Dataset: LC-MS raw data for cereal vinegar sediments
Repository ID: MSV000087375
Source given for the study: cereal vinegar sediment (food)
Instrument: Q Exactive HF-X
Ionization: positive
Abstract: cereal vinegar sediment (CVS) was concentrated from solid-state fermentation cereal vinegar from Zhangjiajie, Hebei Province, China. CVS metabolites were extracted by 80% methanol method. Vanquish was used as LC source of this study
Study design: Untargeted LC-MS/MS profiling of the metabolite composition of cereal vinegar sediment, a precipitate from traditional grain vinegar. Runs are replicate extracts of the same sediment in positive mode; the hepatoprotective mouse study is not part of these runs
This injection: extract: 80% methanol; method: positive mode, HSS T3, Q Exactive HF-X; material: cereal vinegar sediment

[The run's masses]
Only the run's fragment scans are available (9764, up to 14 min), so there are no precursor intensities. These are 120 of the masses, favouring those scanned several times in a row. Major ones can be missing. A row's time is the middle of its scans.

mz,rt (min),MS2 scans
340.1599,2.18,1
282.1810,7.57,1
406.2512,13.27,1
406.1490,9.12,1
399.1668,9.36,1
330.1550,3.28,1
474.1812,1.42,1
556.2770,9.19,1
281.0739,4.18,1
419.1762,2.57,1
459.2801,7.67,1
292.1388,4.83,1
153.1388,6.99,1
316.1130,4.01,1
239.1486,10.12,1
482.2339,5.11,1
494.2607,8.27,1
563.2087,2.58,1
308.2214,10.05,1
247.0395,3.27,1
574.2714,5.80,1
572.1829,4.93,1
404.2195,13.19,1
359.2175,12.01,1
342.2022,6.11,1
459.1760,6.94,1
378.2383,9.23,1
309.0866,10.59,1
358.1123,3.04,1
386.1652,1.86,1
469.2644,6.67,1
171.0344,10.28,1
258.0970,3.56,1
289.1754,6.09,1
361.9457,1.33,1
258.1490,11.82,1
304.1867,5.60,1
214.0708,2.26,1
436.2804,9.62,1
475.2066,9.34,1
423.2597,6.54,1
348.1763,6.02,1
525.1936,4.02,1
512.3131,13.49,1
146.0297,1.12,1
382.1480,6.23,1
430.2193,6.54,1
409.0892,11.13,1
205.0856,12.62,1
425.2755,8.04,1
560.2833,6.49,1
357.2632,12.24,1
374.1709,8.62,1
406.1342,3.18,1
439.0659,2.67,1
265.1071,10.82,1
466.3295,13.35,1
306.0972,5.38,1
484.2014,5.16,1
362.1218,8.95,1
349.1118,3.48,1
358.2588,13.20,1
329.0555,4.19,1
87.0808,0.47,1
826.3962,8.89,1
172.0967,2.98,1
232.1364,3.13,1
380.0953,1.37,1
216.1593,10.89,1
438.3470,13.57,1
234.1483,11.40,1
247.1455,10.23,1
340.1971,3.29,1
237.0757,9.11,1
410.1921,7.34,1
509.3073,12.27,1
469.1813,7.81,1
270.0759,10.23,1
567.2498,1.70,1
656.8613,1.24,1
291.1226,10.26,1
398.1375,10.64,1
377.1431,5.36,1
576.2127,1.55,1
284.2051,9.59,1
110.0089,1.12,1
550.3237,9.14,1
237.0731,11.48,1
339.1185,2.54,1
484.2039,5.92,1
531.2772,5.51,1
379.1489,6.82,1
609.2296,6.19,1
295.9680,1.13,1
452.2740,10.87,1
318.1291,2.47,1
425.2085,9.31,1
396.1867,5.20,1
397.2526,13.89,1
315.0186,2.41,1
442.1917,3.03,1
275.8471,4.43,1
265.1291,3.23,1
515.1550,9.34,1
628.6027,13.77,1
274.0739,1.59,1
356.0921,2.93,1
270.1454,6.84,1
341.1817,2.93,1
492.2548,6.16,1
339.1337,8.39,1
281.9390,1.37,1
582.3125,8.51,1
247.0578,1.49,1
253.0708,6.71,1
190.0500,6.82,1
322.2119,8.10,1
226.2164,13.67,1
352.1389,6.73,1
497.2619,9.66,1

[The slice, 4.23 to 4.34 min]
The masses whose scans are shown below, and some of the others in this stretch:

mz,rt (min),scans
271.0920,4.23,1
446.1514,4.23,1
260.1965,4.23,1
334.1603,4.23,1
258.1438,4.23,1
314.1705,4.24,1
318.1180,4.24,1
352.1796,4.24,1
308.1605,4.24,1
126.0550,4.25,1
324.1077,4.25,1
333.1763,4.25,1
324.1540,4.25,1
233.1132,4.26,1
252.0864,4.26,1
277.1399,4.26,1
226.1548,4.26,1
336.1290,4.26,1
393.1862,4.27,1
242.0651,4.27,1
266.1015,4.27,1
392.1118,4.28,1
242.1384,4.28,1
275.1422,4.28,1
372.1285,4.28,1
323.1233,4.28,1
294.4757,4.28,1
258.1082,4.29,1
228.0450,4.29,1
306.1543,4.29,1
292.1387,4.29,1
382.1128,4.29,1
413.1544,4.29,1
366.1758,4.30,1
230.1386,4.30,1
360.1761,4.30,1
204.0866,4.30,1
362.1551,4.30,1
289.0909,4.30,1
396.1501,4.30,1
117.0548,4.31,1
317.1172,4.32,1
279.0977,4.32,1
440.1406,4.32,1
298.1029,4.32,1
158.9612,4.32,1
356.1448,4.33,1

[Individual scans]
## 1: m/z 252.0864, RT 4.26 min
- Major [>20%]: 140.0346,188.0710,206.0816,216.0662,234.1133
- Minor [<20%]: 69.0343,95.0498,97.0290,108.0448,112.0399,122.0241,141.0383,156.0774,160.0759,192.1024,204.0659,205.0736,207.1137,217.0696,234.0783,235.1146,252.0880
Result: The ion is C12H14NO5+. (p = 0.99).
Peak assignments: 252.0880 C12H14NO5+ (precursor); 216.0662 C12H10NO3+; 206.0816 C11H12NO3+; 188.0710 C11H10NO2+; 140.0346 C6H6NO3+; 122.0241 C6H4NO2+; 112.0399 C5H6NO2+; 95.0498 C6H7O+

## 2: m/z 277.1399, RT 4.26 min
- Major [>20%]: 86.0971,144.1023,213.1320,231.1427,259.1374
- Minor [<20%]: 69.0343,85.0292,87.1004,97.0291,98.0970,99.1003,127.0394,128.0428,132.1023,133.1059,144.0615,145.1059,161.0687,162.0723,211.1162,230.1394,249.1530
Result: Low-mass fragments fit 144.1023 C7H14NO2+, 132.1023 C6H14NO2+, 127.0394 C6H7O3+, 86.0971 C5H12N+. No formula scored well. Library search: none.

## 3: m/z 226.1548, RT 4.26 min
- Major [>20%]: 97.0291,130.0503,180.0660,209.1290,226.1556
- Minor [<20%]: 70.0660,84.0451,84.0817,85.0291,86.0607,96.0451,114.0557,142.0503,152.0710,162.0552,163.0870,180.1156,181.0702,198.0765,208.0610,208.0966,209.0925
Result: Ion formula probably C11H20N3O2+. This spectrum alone may not be enough to confirm it. (p = 0.79).
Peak assignments: 226.1556 C11H20N3O2+ (precursor); 209.1290 C11H17N2O2+; 163.0870 C9H11N2O+; 152.0710 C8H10NO2+; 114.0557 C5H8NO2+; 97.0291 C5H5O2+; 96.0451 C5H6NO+; 86.0607 C4H8NO+; 85.0291 C4H5O2+; 84.0451 C4H6NO+; 70.0660 C4H8N+

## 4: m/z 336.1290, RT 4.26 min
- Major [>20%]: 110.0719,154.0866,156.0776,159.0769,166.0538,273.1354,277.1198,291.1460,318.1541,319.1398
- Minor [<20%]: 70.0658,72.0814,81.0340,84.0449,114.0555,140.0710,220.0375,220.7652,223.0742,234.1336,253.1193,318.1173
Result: Low-mass fragments fit 159.0769 C6H11N2O3+, 156.0776 C6H10N3O2+, 154.0866 C8H12NO2+, 140.0710 C7H10NO2+, 114.0555 C5H8NO2+, 110.0719 C5H8N3+, 84.0449 C4H6NO+, 81.0340 C5H5O+, 72.0814 C4H10N+, 70.0658 C4H8N+. No formula scored well. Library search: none.

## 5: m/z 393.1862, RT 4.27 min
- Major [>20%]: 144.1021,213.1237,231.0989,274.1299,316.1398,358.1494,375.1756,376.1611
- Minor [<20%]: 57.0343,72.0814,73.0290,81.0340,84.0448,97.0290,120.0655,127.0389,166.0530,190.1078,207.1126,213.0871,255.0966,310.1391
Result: The ion is C16H29N2O9+. (p = 0.95).
Peak assignments: 376.1611 C16H26NO9+; 316.1398 C14H22NO7+; 274.1299 C12H20NO6+; 231.0989 C9H15N2O5+; 213.1237 C10H17N2O3+; 213.0871 C9H13N2O4+; 190.1078 C8H16NO4+; 166.0530 C11H6N2+•; 144.1021 C7H14NO2+; 127.0389 C6H7O3+; 120.0655 C4H10NO3+; 97.0290 C5H5O2+; 84.0448 C4H6NO+; 81.0340 C5H5O+; 73.0290 C3H5O2+; 72.0814 C4H10N+; 57.0343 C3H5O+

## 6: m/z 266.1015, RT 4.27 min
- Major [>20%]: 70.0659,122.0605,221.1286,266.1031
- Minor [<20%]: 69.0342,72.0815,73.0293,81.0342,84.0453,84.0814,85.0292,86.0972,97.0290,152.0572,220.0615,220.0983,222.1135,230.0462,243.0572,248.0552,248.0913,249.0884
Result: Ion formula probably C13H16NO5+. This ion alone may not settle the call. (p = 0.57).
Peak assignments: 266.1031 C13H16NO5+ (precursor); 222.1135 C12H16NO3+; 220.0983 C12H14NO3+; 220.0615 C11H10NO4+; 122.0605 C7H8NO+; 97.0290 C5H5O2+; 86.0972 C5H12N+; 85.0292 C4H5O2+; 84.0814 C5H10N+; 84.0453 C4H6NO+; 81.0342 C5H5O+; 73.0293 C3H5O2+; 72.0815 C4H10N+; 70.0659 C4H8N+; 69.0342 C4H5O+

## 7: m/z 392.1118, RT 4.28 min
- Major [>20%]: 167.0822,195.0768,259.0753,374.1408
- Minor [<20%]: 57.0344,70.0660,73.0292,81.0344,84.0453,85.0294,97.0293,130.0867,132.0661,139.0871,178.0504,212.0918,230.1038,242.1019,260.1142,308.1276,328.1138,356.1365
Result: Mass differences fit HCl to 356.1365. Low-mass fragments fit 167.0822 C8H11N2O2+, 139.0871 C7H11N2O+, 132.0661 C5H10NO3+, 130.0867 C6H12NO2+, 97.0293 C5H5O2+, 85.0294 C4H5O2+, 84.0453 C4H6NO+, 81.0344 C5H5O+, 73.0292 C3H5O2+, 70.0660 C4H8N+. Formula candidates: C17H19ClN5O4+, score 0.16. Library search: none.

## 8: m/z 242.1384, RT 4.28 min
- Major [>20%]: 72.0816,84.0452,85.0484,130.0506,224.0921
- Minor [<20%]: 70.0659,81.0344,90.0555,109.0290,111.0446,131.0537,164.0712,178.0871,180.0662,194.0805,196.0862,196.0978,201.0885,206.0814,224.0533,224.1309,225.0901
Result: Ion formula probably C12H20NO4+.

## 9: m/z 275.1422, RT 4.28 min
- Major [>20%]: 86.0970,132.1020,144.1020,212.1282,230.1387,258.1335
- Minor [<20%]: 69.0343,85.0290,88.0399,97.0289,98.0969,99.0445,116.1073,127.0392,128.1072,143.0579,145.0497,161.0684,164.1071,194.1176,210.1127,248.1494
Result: Low-mass fragments fit 127.0392 C6H7O3+, 116.1073 C6H14NO+, 98.0969 C6H12N+, 97.0289 C5H5O2+, 86.0970 C5H12N+, 85.0290 C4H5O2+, 69.0343 C4H5O+. No formula scored well. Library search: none.

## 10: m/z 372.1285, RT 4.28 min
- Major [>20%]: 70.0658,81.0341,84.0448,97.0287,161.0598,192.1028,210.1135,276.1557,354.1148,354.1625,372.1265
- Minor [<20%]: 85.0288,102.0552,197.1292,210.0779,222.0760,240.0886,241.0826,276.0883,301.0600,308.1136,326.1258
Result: Mass differences fit CH2O2 to 326.1258, CH2O2 + H2O to 308.1136, C5H8O4 to 240.0886, C6H10O5 to 210.0779. Low-mass fragments fit 102.0552 C4H8NO2+, 97.0287 C5H5O2+, 85.0288 C4H5O2+, 84.0448 C4H6NO+, 81.0341 C5H5O+, 70.0658 C4H8N+. No formula scored well. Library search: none.

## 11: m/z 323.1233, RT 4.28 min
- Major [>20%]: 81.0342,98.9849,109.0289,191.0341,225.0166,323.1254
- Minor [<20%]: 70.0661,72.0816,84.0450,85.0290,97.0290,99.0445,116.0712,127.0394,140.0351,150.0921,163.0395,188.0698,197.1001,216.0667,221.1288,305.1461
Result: Low-mass fragments fit 150.0921 C9H12NO+, 140.0351 C6H6NO3+, 127.0394 C6H7O3+, 116.0712 C5H10NO2+, 109.0289 C6H5O2+, 99.0445 C5H7O2+, 97.0290 C5H5O2+, 85.0290 C4H5O2+, 84.0450 C4H6NO+, 81.0342 C5H5O+, 72.0816 C4H10N+. No formula scored well. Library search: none.

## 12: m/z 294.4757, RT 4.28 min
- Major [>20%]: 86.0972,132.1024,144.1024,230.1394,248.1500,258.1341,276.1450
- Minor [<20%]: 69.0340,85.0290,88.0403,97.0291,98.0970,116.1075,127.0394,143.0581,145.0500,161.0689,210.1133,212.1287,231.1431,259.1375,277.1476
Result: Low-mass fragments fit 86.0972 C5H12N+. No formula scored well. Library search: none.

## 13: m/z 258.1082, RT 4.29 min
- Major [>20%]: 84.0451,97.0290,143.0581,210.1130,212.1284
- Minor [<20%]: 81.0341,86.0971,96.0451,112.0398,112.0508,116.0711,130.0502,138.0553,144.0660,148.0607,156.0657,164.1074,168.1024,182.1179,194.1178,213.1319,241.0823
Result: Ion formula probably C10H16N3O5+.

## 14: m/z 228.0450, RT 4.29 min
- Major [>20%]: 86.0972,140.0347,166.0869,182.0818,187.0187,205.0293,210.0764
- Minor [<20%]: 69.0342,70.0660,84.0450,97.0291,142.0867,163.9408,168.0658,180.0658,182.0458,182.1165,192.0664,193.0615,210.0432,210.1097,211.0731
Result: Low-mass fragments fit 140.0347 C6H6NO3+, 97.0291 C5H5O2+, 84.0450 C4H6NO+, 70.0660 C4H8N+, 69.0342 C4H5O+. No formula scored well. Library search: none.

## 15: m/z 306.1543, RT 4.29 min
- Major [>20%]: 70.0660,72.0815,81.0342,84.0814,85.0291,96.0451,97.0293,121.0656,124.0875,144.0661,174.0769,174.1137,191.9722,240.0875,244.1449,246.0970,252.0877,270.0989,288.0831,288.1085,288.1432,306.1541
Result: Mass differences fit C5H8O4 to 174.1137. Low-mass fragments fit 174.1137 C8H16NO3+, 174.0769 C7H12NO4+, 144.0661 C6H10NO3+, 124.0875 C6H10N3+, 121.0656 C8H9O+, 97.0293 C5H5O2+, 96.0451 C5H6NO+, 85.0291 C4H5O2+, 84.0814 C5H10N+, 81.0342 C5H5O+, 72.0815 C4H10N+, 70.0660 C4H8N+. No formula scored well. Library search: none.

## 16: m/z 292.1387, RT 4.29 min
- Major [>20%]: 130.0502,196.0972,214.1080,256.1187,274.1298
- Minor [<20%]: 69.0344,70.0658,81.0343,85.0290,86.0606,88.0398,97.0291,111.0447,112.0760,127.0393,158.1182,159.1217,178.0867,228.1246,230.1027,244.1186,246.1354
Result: Ion C12H22NO7+, likely [M+H]+ of C12H21NO7; structure open. (p = 0.73).
Peak assignments: 274.1298 C12H20NO6+; 256.1187 C12H18NO5+; 246.1354 C11H20NO5+; 244.1186 C11H18NO5+; 230.1027 C10H16NO5+; 228.1246 C11H18NO4+; 214.1080 C10H16NO4+; 196.0972 C10H14NO3+; 178.0867 C10H12NO2+; 158.1182 C8H16NO2+; 130.0502 C5H8NO3+; 127.0393 C6H7O3+; 112.0760 C6H10NO+; 111.0447 C6H7O2+; 97.0291 C5H5O2+; 88.0398 C3H6NO2+; 86.0606 C4H8NO+; 85.0290 C4H5O2+; 81.0343 C5H5O+; 70.0658 C4H8N+; 69.0344 C4H5O+

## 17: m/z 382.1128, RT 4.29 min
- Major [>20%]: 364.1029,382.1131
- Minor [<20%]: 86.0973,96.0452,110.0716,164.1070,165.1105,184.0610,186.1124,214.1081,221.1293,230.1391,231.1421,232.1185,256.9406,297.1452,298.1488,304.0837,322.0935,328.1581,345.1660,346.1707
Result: Ion formula probably C15H21NNaO9+. (p = 0.66).
Peak assignments: 382.1131 C15H21NNaO9+ (precursor); 364.1029 C15H19NNaO8+; 322.0935 C15H16NO7+; 304.0837 C15H14NO6+; 232.1185 C10H18NO5+; 230.1391 C11H20NO4+; 214.1081 C10H16NO4+; 186.1124 C9H16NO3+; 184.0610 C8H10NO4+; 164.1070 C10H14NO+; 96.0452 C5H6NO+; 86.0973 C5H12N+

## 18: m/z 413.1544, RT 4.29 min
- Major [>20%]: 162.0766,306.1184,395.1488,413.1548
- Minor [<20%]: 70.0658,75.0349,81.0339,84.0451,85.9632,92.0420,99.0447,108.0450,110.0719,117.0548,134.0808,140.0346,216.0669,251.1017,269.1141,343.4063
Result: Low-mass fragments fit 140.0346 C6H6NO3+, 117.0548 C5H9O3+, 110.0719 C5H8N3+, 108.0450 C6H6NO+, 99.0447 C5H7O2+, 84.0451 C4H6NO+, 81.0339 C5H5O+, 70.0658 C4H8N+. No formula scored well. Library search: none.

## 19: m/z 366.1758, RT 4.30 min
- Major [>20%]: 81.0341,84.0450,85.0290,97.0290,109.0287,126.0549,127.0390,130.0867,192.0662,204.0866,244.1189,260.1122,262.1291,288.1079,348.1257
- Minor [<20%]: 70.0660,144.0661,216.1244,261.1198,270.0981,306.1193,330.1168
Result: Ion formula probably C15H28NO9+. (p = 0.82).
Peak assignments: 306.1193 C12H20NO8+; 270.0981 C12H16NO6+; 262.1291 C11H20NO6+; 244.1189 C11H18NO5+; 216.1244 C10H18NO4+; 204.0866 C8H14NO5+; 192.0662 C10H10NO3+; 144.0661 C6H10NO3+; 130.0867 C6H12NO2+; 127.0390 C6H7O3+; 126.0549 C6H8NO2+; 109.0287 C6H5O2+; 97.0290 C5H5O2+; 85.0290 C4H5O2+; 84.0450 C4H6NO+; 81.0341 C5H5O+; 70.0660 C4H8N+

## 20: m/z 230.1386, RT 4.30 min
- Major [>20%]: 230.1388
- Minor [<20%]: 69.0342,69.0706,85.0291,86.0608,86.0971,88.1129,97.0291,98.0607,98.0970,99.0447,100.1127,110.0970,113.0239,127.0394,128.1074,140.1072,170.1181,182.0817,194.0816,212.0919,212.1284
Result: The ion is C11H20NO4+. (p = 0.99).
Peak assignments: 230.1388 C11H20NO4+ (precursor); 212.1284 C11H18NO3+; 182.0817 C9H12NO3+; 170.1181 C9H16NO2+; 140.1072 C8H14NO+; 128.1074 C7H14NO+; 127.0394 C6H7O3+; 113.0239 C5H5O3+; 110.0970 C7H12N+; 100.1127 C6H14N+; 99.0447 C5H7O2+; 98.0970 C6H12N+; 98.0607 C5H8NO+; 97.0291 C5H5O2+; 88.1129 C5H14N+; 86.0971 C5H12N+; 86.0608 C4H8NO+; 85.0291 C4H5O2+; 69.0706 C5H9+; 69.0342 C4H5O+

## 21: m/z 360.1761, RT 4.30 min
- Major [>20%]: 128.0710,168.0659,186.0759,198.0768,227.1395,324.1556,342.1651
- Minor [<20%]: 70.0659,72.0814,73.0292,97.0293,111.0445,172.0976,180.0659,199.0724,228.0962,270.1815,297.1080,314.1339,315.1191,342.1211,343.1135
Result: Ion formula probably C15H26N3O7+. This ion alone may not settle the call. (p = 0.81).
Peak assignments: 315.1191 C13H19N2O7+; 270.1815 C13H24N3O3+; 227.1395 C11H19N2O3+; 199.0724 C8H11N2O4+; 198.0768 C9H12NO4+; 186.0759 C8H12NO4+; 180.0659 C9H10NO3+; 172.0976 C8H14NO3+; 168.0659 C8H10NO3+; 128.0710 C6H10NO2+; 111.0445 C6H7O2+; 97.0293 C5H5O2+; 73.0292 C3H5O2+; 72.0814 C4H10N+; 70.0659 C4H8N+

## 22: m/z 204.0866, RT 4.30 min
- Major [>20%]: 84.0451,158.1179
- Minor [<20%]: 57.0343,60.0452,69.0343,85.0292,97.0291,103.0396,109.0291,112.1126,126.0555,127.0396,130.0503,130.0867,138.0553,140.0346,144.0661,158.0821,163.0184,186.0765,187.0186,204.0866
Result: Ion C8H14NO5+, likely [M+H]+ of C8H13NO5; structure open. (p = 0.83).
Peak assignments: 204.0866 C8H14NO5+ (precursor); 186.0765 C8H12NO4+; 158.0821 C7H12NO3+; 130.0867 C6H12NO2+; 130.0503 C5H8NO3+; 103.0396 C4H7O3+; 84.0451 C4H6NO+; 60.0452 C2H6NO+

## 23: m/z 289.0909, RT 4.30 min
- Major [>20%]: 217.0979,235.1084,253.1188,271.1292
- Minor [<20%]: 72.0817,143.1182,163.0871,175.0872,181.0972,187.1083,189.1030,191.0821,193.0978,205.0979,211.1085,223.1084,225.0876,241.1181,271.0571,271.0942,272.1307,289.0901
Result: Low-mass fragments fit 72.0817 C4H10N+. No formula scored well. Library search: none.

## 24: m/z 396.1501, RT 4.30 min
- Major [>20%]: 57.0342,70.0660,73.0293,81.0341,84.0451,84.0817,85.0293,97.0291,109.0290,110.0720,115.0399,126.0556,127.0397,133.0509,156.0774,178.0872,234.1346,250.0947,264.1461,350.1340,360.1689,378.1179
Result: Mass differences fit C6H10O4 to 250.0947. Low-mass fragments fit 156.0774 C6H10N3O2+, 127.0397 C6H7O3+, 126.0556 C6H8NO2+, 115.0399 C5H7O3+, 110.0720 C5H8N3+, 109.0290 C6H5O2+, 97.0291 C5H5O2+, 85.0293 C4H5O2+, 84.0817 C5H10N+, 84.0451 C4H6NO+, 81.0341 C5H5O+, 73.0293 C3H5O2+, 70.0660 C4H8N+, 57.0342 C3H5O+. No formula scored well. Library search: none.

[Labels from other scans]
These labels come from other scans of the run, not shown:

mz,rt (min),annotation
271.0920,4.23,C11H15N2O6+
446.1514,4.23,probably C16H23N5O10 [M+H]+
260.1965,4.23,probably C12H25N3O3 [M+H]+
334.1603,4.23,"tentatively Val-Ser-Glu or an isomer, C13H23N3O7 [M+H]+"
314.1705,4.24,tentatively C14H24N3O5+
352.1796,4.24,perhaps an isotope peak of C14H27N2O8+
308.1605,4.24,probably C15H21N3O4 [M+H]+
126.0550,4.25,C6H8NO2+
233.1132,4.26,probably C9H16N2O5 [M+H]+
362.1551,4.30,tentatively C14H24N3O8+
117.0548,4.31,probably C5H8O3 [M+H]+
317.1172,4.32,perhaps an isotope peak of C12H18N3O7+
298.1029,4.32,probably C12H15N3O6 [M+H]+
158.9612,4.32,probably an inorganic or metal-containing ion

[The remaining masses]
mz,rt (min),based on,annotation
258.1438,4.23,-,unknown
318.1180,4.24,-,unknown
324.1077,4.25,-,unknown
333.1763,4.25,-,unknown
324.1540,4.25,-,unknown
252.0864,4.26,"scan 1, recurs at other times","C12H14NO5+ (perhaps background, or a peak's tail)"
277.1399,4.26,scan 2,unknown
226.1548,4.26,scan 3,tentatively C11H20N3O2+
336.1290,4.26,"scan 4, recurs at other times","unknown (perhaps background, or a peak's tail)"
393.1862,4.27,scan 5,C16H29N2O9+
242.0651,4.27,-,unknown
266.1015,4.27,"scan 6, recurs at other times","tentatively C13H16NO5+ (perhaps background, or a peak's tail)"
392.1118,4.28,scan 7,unknown
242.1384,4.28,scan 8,tentatively C12H20NO4+
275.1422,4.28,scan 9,unknown
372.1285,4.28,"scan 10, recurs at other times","unknown (perhaps background, or a peak's tail)"
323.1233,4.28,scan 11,unknown
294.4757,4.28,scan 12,unknown
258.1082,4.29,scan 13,tentatively C10H16N3O5+
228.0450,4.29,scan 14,unknown
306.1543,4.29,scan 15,unknown
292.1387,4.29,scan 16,probably C12H21NO7 [M+H]+
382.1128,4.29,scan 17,tentatively C15H21NNaO9+
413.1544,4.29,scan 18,unknown
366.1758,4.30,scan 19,tentatively C15H28NO9+
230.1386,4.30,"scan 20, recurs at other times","C11H20NO4+ (perhaps background, or a peak's tail)"
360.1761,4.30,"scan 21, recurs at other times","tentatively C15H26N3O7+ (perhaps background, or a peak's tail)"
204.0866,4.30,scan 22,probably C8H13NO5 [M+H]+
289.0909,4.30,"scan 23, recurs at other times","unknown (perhaps background, or a peak's tail)"
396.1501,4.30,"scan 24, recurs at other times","unknown (perhaps background, or a peak's tail)"
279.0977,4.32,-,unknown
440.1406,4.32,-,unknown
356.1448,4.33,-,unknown